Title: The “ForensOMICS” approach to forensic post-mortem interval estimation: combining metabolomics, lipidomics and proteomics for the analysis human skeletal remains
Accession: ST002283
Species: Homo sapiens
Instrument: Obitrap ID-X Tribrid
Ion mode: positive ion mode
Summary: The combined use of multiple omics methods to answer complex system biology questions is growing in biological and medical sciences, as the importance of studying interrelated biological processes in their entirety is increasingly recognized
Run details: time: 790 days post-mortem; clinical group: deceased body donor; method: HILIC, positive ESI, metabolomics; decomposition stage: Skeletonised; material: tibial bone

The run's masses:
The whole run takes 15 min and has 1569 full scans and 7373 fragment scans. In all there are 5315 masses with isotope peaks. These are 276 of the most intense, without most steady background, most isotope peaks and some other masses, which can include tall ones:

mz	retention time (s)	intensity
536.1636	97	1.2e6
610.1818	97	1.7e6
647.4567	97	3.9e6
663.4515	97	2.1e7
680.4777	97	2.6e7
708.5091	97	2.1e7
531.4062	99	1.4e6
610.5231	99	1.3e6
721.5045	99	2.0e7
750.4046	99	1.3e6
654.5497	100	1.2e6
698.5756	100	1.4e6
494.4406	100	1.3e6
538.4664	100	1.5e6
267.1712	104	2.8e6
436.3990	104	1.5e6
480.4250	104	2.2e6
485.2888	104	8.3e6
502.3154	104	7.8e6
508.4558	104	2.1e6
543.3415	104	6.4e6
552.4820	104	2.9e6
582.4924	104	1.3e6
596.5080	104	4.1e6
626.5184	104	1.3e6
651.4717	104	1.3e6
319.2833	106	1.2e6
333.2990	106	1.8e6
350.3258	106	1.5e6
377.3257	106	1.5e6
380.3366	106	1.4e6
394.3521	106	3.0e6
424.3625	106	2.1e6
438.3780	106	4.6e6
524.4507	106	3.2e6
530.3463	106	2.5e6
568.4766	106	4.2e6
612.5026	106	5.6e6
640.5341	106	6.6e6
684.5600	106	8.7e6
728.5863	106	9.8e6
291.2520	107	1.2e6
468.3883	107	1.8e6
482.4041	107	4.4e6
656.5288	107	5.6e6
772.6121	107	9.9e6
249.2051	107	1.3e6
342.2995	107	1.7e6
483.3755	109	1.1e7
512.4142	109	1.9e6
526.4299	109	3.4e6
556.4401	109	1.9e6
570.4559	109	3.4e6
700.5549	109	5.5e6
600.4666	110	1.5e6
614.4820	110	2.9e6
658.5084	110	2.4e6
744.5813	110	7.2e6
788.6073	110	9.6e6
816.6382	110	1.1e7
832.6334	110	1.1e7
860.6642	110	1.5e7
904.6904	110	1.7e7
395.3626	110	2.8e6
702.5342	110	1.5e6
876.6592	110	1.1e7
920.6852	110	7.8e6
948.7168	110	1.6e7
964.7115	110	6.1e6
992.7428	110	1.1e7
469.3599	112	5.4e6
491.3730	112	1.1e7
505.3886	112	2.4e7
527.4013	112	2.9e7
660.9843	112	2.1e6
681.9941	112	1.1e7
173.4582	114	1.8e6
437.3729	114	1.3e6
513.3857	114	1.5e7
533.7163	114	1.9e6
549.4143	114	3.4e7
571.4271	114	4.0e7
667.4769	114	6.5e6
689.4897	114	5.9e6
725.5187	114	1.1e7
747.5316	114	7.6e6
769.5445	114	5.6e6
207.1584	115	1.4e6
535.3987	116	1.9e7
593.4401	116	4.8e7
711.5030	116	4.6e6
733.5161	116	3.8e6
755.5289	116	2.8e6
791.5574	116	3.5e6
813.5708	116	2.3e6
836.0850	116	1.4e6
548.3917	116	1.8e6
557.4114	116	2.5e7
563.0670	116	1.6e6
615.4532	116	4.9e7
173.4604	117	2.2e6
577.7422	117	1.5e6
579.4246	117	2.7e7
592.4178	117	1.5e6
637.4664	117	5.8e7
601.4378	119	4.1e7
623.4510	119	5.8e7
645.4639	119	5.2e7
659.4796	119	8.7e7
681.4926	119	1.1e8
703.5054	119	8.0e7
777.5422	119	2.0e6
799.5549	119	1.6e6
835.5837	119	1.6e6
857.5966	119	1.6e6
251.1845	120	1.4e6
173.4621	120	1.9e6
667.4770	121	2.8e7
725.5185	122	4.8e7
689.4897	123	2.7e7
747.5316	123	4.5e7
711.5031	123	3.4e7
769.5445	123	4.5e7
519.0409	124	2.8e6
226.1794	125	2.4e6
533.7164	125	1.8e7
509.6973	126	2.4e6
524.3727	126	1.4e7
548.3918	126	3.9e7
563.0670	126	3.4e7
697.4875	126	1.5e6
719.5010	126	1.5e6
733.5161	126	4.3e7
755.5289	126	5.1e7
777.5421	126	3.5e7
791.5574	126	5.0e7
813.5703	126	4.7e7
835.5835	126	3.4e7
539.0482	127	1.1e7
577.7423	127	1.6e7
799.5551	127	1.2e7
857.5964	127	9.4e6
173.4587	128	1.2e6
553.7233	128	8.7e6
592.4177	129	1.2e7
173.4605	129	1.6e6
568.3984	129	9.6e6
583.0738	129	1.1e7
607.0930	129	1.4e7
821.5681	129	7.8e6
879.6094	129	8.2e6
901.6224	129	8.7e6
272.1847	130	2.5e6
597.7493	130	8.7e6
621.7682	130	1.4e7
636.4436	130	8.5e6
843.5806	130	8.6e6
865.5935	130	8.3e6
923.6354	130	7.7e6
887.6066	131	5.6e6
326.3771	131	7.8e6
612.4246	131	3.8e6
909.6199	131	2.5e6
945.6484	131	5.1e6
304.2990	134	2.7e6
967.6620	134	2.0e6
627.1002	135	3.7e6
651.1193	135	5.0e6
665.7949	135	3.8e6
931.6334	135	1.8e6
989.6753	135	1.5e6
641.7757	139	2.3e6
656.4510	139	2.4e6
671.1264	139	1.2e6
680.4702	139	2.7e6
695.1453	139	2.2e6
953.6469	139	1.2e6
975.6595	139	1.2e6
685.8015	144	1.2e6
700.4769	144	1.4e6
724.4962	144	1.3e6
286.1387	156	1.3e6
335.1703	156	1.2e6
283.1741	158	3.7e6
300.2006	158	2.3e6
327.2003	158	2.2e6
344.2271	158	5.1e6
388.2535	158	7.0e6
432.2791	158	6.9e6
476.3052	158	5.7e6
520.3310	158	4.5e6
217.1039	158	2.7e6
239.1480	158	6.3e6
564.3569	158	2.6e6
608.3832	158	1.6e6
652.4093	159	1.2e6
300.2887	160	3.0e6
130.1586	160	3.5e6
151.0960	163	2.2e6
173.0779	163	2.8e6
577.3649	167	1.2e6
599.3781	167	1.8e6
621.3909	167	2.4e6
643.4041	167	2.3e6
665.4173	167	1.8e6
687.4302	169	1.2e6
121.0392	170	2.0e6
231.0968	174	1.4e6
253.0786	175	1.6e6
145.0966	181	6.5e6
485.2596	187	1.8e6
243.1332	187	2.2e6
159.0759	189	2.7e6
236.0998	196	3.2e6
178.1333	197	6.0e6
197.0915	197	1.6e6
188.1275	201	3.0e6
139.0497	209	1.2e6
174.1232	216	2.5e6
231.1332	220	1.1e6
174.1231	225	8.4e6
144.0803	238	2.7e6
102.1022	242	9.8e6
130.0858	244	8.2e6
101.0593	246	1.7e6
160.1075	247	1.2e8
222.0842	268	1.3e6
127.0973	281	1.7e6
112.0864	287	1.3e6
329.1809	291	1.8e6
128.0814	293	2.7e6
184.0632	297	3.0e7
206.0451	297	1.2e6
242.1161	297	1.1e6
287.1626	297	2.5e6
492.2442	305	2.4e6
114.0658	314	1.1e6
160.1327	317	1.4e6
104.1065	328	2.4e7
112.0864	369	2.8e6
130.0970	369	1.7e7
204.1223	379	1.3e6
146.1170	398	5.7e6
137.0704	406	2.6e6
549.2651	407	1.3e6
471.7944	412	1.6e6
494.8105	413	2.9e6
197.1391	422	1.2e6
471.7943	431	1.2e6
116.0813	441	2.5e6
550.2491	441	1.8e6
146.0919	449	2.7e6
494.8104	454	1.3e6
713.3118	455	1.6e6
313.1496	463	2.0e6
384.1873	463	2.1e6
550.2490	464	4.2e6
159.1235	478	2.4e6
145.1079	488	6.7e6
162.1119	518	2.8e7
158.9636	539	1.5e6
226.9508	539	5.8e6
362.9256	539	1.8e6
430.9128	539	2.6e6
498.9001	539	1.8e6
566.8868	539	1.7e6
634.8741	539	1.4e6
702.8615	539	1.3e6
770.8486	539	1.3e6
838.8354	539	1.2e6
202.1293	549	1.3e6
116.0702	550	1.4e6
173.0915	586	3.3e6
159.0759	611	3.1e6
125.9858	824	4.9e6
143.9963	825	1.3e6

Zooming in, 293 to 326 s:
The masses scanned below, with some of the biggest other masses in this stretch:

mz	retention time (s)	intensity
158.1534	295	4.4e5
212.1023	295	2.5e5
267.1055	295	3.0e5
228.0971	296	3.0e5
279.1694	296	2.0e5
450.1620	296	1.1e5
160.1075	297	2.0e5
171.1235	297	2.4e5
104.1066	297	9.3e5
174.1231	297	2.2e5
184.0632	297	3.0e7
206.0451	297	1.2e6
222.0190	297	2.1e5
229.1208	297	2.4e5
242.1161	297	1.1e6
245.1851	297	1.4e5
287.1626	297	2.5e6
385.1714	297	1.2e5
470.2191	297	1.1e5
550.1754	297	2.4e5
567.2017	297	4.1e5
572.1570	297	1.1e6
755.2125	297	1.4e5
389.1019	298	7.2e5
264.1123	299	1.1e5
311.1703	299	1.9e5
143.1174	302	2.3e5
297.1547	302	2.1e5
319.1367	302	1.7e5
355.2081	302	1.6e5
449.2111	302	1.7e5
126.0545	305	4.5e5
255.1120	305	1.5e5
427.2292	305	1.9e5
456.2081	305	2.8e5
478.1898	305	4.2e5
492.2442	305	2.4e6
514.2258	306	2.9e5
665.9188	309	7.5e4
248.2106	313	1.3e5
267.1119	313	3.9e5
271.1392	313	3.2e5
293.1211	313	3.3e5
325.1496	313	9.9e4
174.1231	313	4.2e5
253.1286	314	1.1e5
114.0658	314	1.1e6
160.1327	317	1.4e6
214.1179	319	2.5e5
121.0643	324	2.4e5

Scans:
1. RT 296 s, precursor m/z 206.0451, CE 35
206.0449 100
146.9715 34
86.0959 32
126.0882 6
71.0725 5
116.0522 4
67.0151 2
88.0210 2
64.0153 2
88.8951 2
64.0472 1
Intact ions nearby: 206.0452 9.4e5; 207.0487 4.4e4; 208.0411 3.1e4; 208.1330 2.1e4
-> [M+Na]+ of C5H13NO4S, probably choline sulfate, C[N+](C)(C)CCOS(=O)(=O)[O-]. Class: Organic sulfuric acids and derivatives.
Peak assignments: 67.0151 = C2H4NaO+ | 86.0959 = C5H12N+ | 88.0210 = C3H6NS+ | 126.0882 = C5H13NNaO+ (piece *OCC[N+](C)(C)C) | 146.9715 = C2H4NaO4S+ (C3H9N lost) | 206.0449 = C5H13NNaO4S+ precursor
Ranked candidates for C5H13NO4S [M+Na]+: 0.79 choline sulfate, C[N+](C)(C)CCOS(=O)(=O)[O-] | 0.21 not listed

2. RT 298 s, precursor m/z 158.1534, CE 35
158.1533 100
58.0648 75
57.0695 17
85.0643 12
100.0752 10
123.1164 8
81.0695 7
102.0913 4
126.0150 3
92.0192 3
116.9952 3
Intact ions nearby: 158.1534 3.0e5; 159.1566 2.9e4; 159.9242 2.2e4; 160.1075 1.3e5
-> [M+H]+ of C9H19NO, probably 2,2,6,6-Tetramethyl-4-piperidinol, CC1(C)CC(O)CC(C)(C)N1.
Peak assignments: 57.0695 = C4H9+ | 58.0648 = C3H8N+ | 81.0695 = C6H9+ | 85.0643 = C5H9O+ (C4H11N lost) | 100.0752 = C5H10NO+ (C4H10 lost) | 102.0913 = C5H12NO+ (C4H8 lost) | 123.1164 = C9H15+ (H2O + NH3 lost) | 158.1533 = C9H20NO+ precursor
Ranked candidates for C9H19NO [M+H]+: 0.75 2,2,6,6-Tetramethyl-4-piperidinol, CC1(C)CC(O)CC(C)(C)N1 | 0.25 not listed

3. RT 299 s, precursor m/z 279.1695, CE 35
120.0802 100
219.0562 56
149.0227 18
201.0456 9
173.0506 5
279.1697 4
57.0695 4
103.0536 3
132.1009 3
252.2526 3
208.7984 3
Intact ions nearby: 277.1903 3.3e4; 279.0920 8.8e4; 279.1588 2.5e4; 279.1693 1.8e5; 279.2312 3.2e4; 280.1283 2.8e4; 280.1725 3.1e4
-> Ion formula probably C15H23N2O3+.
Peak assignments: 120.0802 = C8H10N+ | 149.0227 = C8H5O3+ | 279.1697 = C15H23N2O3+ precursor

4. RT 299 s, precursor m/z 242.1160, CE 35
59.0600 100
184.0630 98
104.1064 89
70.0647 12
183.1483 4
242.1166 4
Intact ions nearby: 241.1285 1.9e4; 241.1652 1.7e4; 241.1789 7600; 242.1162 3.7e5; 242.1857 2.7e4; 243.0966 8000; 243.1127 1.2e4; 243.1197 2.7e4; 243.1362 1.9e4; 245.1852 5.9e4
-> Candidate ion formulas, none certain: C7H20N3O4S+, score 0.17.

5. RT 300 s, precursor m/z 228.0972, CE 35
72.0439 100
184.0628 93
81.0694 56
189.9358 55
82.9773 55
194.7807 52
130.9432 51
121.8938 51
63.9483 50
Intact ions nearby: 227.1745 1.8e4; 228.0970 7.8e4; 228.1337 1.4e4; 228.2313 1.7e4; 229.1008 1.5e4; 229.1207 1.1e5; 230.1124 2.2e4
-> The ion is C9H14N3O4+. This scan alone may not settle the call. Some main peaks are unassigned, so the spectrum may be mixed.

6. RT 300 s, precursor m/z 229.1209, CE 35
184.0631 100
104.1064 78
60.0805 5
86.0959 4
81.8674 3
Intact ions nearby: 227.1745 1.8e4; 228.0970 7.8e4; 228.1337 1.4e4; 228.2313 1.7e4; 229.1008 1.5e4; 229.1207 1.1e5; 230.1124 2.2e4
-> Losses from the precursor: C2H7N to 184.0631.

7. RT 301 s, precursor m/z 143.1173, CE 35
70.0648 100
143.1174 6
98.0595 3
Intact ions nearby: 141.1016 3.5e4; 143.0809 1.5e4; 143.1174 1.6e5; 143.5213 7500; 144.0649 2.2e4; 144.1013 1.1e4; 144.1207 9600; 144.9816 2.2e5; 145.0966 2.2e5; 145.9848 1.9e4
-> Ion C7H15N2O+, likely [M+H]+ of C7H14N2O; structure open.
Peak assignments: 70.0648 = C4H8N+ (C3H7NO lost) | 143.1174 = C7H15N2O+ precursor
Ranked candidates for C7H14N2O [M+H]+: 0.16 N,N-dimethylpyrrolidine-2-carboxamide, CN(C)C(=O)C1CCCN1 | 0.84 not listed

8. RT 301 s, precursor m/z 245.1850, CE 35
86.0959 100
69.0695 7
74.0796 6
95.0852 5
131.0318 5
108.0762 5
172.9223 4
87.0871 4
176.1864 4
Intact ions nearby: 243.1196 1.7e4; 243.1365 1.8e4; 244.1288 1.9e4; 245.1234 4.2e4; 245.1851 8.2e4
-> Ion C12H25N2O3+, likely [M+H]+ of C12H24N2O3; structure open.
Peak assignments: 69.0695 = C5H9+ | 86.0959 = C5H12N+ | 95.0852 = C7H11+
Ranked candidates for C12H24N2O3 [M+H]+: 0.06 Isoleucylisoleucine, CCC(C)C(N)C(=O)NC(C(=O)O)C(C)CC | 0.05 Leucylleucine, CC(C)CC(N)C(=O)NC(CC(C)C)C(=O)O | 0.05 H-Leu-Ile-OH, CCC(C)C(NC(=O)C(N)CC(C)C)C(=O)O | 0.04 H-Ile-Leu-OH, CCC(C)C(N)C(=O)NC(CC(C)C)C(=O)O | 0.80 not listed

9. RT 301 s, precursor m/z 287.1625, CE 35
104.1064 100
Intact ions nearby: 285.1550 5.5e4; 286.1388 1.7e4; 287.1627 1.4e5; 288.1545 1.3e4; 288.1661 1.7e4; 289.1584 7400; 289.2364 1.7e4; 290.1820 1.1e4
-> Candidate ion formulas, none certain: C13H24ClN4O+, score 0.09.

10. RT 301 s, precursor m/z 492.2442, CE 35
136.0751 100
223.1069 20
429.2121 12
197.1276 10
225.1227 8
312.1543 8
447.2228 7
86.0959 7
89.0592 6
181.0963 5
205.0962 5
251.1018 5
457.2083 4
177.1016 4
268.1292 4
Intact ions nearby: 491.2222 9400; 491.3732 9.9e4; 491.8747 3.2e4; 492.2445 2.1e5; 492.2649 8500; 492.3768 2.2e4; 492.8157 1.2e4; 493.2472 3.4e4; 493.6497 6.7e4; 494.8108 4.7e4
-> Ion C23H34N5O7+, likely [M+H]+ of C23H33N5O7; structure open.
Peak assignments: 86.0959 = C5H12N+ | 89.0592 = C4H9O2+ | 136.0751 = C8H10NO+ | 181.0963 = C9H13N2O2+ | 197.1276 = C10H17N2O2+ | 205.0962 = C11H13N2O2+ | 223.1069 = C11H15N2O3+ | 225.1227 = C11H17N2O3+ | 251.1018 = C12H15N2O4+ | 312.1543 = C14H22N3O5+ | 429.2121 = C22H29N4O5+ (CH5NO2 lost) | 447.2228 = C22H31N4O6+ (CH3NO lost)
Ranked candidates for C23H33N5O7 [M+H]+: 0.14 CC(C)CC(NC(=O)C1CCC(=O)N1)C(=O)NC(CO)C(=O)NC(Cc1ccc(O)cc1)C(N)=O (in silico) | 0.86 not listed

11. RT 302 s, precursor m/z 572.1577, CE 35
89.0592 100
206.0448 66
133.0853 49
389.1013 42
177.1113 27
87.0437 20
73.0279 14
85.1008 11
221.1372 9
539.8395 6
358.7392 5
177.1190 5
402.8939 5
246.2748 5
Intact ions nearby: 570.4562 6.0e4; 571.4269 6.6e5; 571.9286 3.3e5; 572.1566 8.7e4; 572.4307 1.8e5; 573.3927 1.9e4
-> No annotation. The spectrum may be mixed.

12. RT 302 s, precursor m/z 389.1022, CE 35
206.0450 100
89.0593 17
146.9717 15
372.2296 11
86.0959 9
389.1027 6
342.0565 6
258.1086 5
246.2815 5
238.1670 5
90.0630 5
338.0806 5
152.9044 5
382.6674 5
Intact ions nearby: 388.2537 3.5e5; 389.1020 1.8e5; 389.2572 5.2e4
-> Appears at about the same time as scan 1, and the two masses fit one molecule, C5H13NO4S, as [M+Na]+ there and [2M+Na]+ here. [2M+Na]+ of C5H13NO4S, probably choline sulfate, C[N+](C)(C)CCOS(=O)(=O)[O-]. Class: Organic sulfuric acids and derivatives. This ion alone may not settle the call.
Peak assignments: 86.0959 = C5H12N+ | 89.0593 = C4H9O2+ | 206.0450 = C5H13NNaO4S+ | 389.1027 = C10H26N2NaO8S2+ precursor

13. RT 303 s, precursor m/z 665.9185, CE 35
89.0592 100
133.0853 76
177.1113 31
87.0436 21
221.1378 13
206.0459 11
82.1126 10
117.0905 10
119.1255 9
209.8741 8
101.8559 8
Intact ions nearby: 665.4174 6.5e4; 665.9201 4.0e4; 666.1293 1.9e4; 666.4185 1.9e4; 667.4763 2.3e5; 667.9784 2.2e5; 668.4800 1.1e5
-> Unknown. The spectrum may be mixed.

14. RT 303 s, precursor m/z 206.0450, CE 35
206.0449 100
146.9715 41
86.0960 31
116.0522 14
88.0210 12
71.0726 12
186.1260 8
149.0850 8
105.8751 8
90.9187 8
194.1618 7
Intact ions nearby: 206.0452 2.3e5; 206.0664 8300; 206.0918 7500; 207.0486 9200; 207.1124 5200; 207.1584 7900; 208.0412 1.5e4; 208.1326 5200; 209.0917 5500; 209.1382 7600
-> [M+Na]+ of C5H13NO4S, probably choline sulfate, C[N+](C)(C)CCOS(=O)(=O)[O-]. Class: Organic sulfuric acids and derivatives. This scan alone may not settle the call.
Peak assignments: 86.0960 = C5H12N+ | 88.0210 = C3H6NS+ | 146.9715 = C2H4NaO4S+ (C3H9N lost) | 206.0449 = C5H13NNaO4S+ precursor
Ranked candidates for C5H13NO4S [M+Na]+: 0.75 choline sulfate, C[N+](C)(C)CCOS(=O)(=O)[O-] | 0.25 not listed

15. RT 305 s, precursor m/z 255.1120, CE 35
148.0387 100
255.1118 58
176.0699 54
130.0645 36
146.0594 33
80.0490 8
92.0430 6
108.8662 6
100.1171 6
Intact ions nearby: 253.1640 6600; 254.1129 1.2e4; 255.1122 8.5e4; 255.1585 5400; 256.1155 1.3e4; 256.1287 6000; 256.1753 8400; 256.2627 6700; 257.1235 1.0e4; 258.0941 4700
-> The ion is C15H15N2O2+.
Peak assignments: 80.0490 = C5H6N+ | 130.0645 = C9H8N+ | 146.0594 = C9H8NO+ | 148.0387 = C8H6NO2+ | 176.0699 = C10H10NO2+ (C5H5N lost) | 255.1118 = C15H15N2O2+ precursor
Ranked candidates for C15H15N2O2 [M]+: 0.12 O=C1Nc2ccccc2C1(O)CC[n+]1ccccc1 (in silico) | 0.88 not listed

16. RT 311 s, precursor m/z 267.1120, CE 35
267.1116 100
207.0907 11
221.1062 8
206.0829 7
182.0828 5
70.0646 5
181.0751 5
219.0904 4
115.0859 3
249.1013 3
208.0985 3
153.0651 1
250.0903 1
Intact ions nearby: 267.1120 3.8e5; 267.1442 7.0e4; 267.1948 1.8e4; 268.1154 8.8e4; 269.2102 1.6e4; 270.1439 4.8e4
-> Ion C16H15N2O2+, likely [M+H]+ of C16H14N2O2; structure open.
Peak assignments: 70.0646 = C4H8N+ | 153.0651 = C7H9N2O2+ | 181.0751 = C12H9N2+ (C4H6O2 lost) | 182.0828 = C12H10N2+• | 206.0829 = C14H10N2+• | 207.0907 = C14H11N2+ (C2H4O2 lost) | 208.0985 = C14H12N2+• | 219.0904 = C15H11N2+ (CH4O2 lost) | 221.1062 = C15H13N2+ (CH2O2 lost) | 249.1013 = C16H13N2O+ (H2O lost) | 267.1116 = C16H15N2O2+ precursor

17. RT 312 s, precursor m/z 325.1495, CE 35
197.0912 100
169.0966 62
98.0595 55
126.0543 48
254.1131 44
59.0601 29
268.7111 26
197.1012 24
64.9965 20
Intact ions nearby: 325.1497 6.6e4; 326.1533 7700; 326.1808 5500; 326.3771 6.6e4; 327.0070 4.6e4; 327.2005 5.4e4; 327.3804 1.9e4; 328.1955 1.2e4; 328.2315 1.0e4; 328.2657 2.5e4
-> The ion is C14H21N4O5+.
Peak assignments: 59.0601 = C2H7N2+ | 98.0595 = C5H8NO+ | 126.0543 = C6H8NO2+ | 169.0966 = C8H13N2O2+ | 197.0912 = C9H13N2O3+ | 254.1131 = C11H16N3O4+ (C3H5NO lost)

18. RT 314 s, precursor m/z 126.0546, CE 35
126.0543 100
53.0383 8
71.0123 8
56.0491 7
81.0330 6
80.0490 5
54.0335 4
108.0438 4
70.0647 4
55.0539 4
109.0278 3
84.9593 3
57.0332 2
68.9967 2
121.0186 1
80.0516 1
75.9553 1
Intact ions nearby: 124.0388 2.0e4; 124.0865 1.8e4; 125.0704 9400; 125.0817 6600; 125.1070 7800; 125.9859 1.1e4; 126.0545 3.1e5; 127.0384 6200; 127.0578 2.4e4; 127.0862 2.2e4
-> The ion is C6H8NO2+.
Peak assignments: 53.0383 = C4H5+ (C2H3NO2 lost) | 54.0335 = C3H4N+ (C3H4O2 lost) | 55.0539 = C4H7+ (C2HNO2 lost) | 56.0491 = C3H6N+ (C3H2O2 lost) | 57.0332 = C3H5O+ (C3H3NO lost) | 68.9967 = C3HO2+ (C3H7N lost) | 70.0647 = C4H8N+ (C2O2 lost) | 71.0123 = C3H3O2+ (C3H5N lost) | 80.0490 = C5H6N+ (CH2O2 lost) | 81.0330 = C5H5O+ (CH3NO lost) | 108.0438 = C6H6NO+ (H2O lost) | 109.0278 = C6H5O2+ (NH3 lost) | 126.0543 = C6H8NO2+ precursor

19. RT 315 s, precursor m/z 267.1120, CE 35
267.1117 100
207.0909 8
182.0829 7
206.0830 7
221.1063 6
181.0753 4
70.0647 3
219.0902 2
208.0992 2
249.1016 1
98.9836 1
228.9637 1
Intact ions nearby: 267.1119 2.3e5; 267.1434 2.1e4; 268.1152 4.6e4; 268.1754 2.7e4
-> Ion C16H15N2O2+, likely [M+H]+ of C16H14N2O2; structure open.
Peak assignments: 70.0647 = C4H8N+ | 181.0753 = C12H9N2+ (C4H6O2 lost) | 182.0829 = C12H10N2+• | 206.0830 = C14H10N2+• | 207.0909 = C14H11N2+ (C2H4O2 lost) | 208.0992 = C14H12N2+• | 219.0902 = C15H11N2+ (CH4O2 lost) | 221.1063 = C15H13N2+ (CH2O2 lost) | 249.1016 = C16H13N2O+ (H2O lost) | 267.1117 = C16H15N2O2+ precursor

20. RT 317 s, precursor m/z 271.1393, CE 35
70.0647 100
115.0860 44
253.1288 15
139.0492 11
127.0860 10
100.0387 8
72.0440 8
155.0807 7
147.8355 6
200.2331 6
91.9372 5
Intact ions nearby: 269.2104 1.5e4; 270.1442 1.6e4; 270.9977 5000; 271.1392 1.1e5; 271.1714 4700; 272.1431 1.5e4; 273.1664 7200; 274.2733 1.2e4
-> Ion C11H19N4O4+, likely [M+H]+ of C11H18N4O4; structure open.
Peak assignments: 70.0647 = C4H8N+ | 72.0440 = C3H6NO+ | 100.0387 = C4H6NO2+ | 115.0860 = C5H11N2O+ | 127.0860 = C6H11N2O+ | 139.0492 = C6H7N2O2+ | 155.0807 = C7H11N2O2+ | 253.1288 = C11H17N4O3+ (H2O lost)
Ranked candidates for C11H18N4O4 [M+H]+: 0.19 CC(=O)NCC(=O)NCC(=O)N1CCCC1C(N)=O (in silico) | 0.81 not listed

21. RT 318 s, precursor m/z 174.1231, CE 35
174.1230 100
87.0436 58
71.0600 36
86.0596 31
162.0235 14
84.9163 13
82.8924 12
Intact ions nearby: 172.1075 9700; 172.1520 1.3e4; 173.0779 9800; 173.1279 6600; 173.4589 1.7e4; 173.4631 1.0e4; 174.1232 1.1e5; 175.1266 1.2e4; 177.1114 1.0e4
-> The ion is C7H16N3O2+.
Peak assignments: 71.0600 = C3H7N2+ | 86.0596 = C4H8NO+ (C3H8N2O lost) | 87.0436 = C4H7O2+ (C3H9N3 lost) | 174.1230 = C7H16N3O2+ precursor
Ranked candidates for C7H15N3O2 [M+H]+: 0.07 4-[[amino(dimethylamino)methylidene]amino]butanoic acid, CN(C)C(N)=NCCCC(=O)O | 0.05 CN=C(NC)NCCCC(=O)O (in silico) | 0.88 not listed

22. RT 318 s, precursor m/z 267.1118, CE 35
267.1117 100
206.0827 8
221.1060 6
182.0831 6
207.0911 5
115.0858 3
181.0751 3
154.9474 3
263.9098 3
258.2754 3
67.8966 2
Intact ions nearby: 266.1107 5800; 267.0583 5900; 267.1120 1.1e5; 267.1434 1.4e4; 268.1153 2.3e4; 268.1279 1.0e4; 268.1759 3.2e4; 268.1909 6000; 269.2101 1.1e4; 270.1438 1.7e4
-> Ion C16H15N2O2+, likely [M+H]+ of C16H14N2O2; structure open.
Peak assignments: 181.0751 = C12H9N2+ (C4H6O2 lost) | 182.0831 = C12H10N2+• | 206.0827 = C14H10N2+• | 207.0911 = C14H11N2+ (C2H4O2 lost) | 221.1060 = C15H13N2+ (CH2O2 lost) | 267.1117 = C16H15N2O2+ precursor

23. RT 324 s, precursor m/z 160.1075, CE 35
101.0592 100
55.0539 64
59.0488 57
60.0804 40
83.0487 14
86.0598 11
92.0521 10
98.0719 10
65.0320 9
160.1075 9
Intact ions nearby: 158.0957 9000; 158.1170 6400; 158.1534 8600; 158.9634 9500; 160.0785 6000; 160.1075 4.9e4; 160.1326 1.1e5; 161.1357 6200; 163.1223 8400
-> Ion C6H14N3O2+, likely [M+H]+ of C6H13N3O2; structure open.
Peak assignments: 55.0539 = C4H7+ | 59.0488 = C3H7O+ | 60.0804 = C3H10N+ | 83.0487 = C5H7O+ (CH7N3O lost) | 86.0598 = C4H8NO+ (C2H6N2O lost) | 101.0592 = C5H9O2+ (CH5N3 lost) | 160.1075 = C6H14N3O2+ precursor
Ranked candidates for C6H13N3O2 [M+H]+: 0.38 delta-guanidinovaleric acid, N=C(N)NCCCCC(=O)O | 0.62 not listed

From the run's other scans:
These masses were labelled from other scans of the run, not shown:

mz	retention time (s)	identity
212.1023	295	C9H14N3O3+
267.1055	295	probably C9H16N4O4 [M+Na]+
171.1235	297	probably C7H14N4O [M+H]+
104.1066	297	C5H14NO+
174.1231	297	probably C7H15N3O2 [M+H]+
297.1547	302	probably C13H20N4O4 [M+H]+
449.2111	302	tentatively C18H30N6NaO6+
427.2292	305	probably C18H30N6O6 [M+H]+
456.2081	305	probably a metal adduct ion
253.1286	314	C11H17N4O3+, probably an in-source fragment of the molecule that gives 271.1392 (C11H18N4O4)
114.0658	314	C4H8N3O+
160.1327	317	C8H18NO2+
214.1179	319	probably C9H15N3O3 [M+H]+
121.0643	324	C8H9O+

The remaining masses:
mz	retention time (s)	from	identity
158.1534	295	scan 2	likely 2,2,6,6-Tetramethyl-4-piperidinol, C9H19NO [M+H]+, usually a lab contaminant
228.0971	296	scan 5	probably C9H14N3O4+ (the spectrum may be mixed)
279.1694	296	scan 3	tentatively C15H23N2O3+
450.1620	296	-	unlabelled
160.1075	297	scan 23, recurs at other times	probably C6H13N3O2 [M+H]+ (perhaps background, or a peak's tail)
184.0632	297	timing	probably [M+H]+ of the molecule that gives 206.0451 (likely choline sulfate)
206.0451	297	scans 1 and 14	likely choline sulfate, C5H13NO4S [M+Na]+
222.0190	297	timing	probably [M+K]+ of the molecule that gives 206.0451 (likely choline sulfate)
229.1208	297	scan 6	unlabelled
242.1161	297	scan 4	unlabelled
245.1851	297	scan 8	probably C12H24N2O3 [M+H]+
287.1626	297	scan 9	unlabelled
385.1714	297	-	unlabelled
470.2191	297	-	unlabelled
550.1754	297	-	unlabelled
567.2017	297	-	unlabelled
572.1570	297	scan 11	unlabelled
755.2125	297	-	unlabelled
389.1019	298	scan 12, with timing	probably [2M+Na]+ of the molecule that gives 206.0451 (likely choline sulfate)
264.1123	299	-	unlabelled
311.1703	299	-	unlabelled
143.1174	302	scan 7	probably C7H14N2O [M+H]+
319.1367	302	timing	probably [M+Na]+ of the molecule that gives 297.1547 (C13H20N4O4)
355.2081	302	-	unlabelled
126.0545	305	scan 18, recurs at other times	C6H8NO2+ (perhaps background, or a peak's tail)
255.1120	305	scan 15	C15H15N2O2+
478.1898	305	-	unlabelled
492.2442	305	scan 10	probably C23H33N5O7 [M+H]+
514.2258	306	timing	probably [M+Na]+ of the molecule that gives 492.2442 (C23H33N5O7)
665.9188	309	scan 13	unlabelled
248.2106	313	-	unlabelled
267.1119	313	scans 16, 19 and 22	probably C16H14N2O2 [M+H]+
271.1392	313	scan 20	probably C11H18N4O4 [M+H]+
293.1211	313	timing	probably [M+Na]+ of the molecule that gives 271.1392 (C11H18N4O4)
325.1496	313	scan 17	C14H21N4O5+
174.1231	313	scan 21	C7H16N3O2+

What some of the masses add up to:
- At 297 s, 4 masses probably come from one molecule, likely choline sulfate (C5H13NO4S): 206.0451 [M+Na]+, 184.0632 [M+H]+, 222.0190 [M+K]+ and 389.1019 [2M+Na]+.
- At 302 s, 2 masses probably come from one molecule, C13H20N4O4: 297.1547 [M+H]+ and 319.1367 [M+Na]+.
- At 305 s, 2 masses probably come from one molecule, C23H33N5O7: 492.2442 [M+H]+ and 514.2258 [M+Na]+.
- At 313 s, 3 masses probably come from one molecule, C11H18N4O4: 271.1392 [M+H]+, 293.1211 [M+Na]+ and 253.1286 fragment.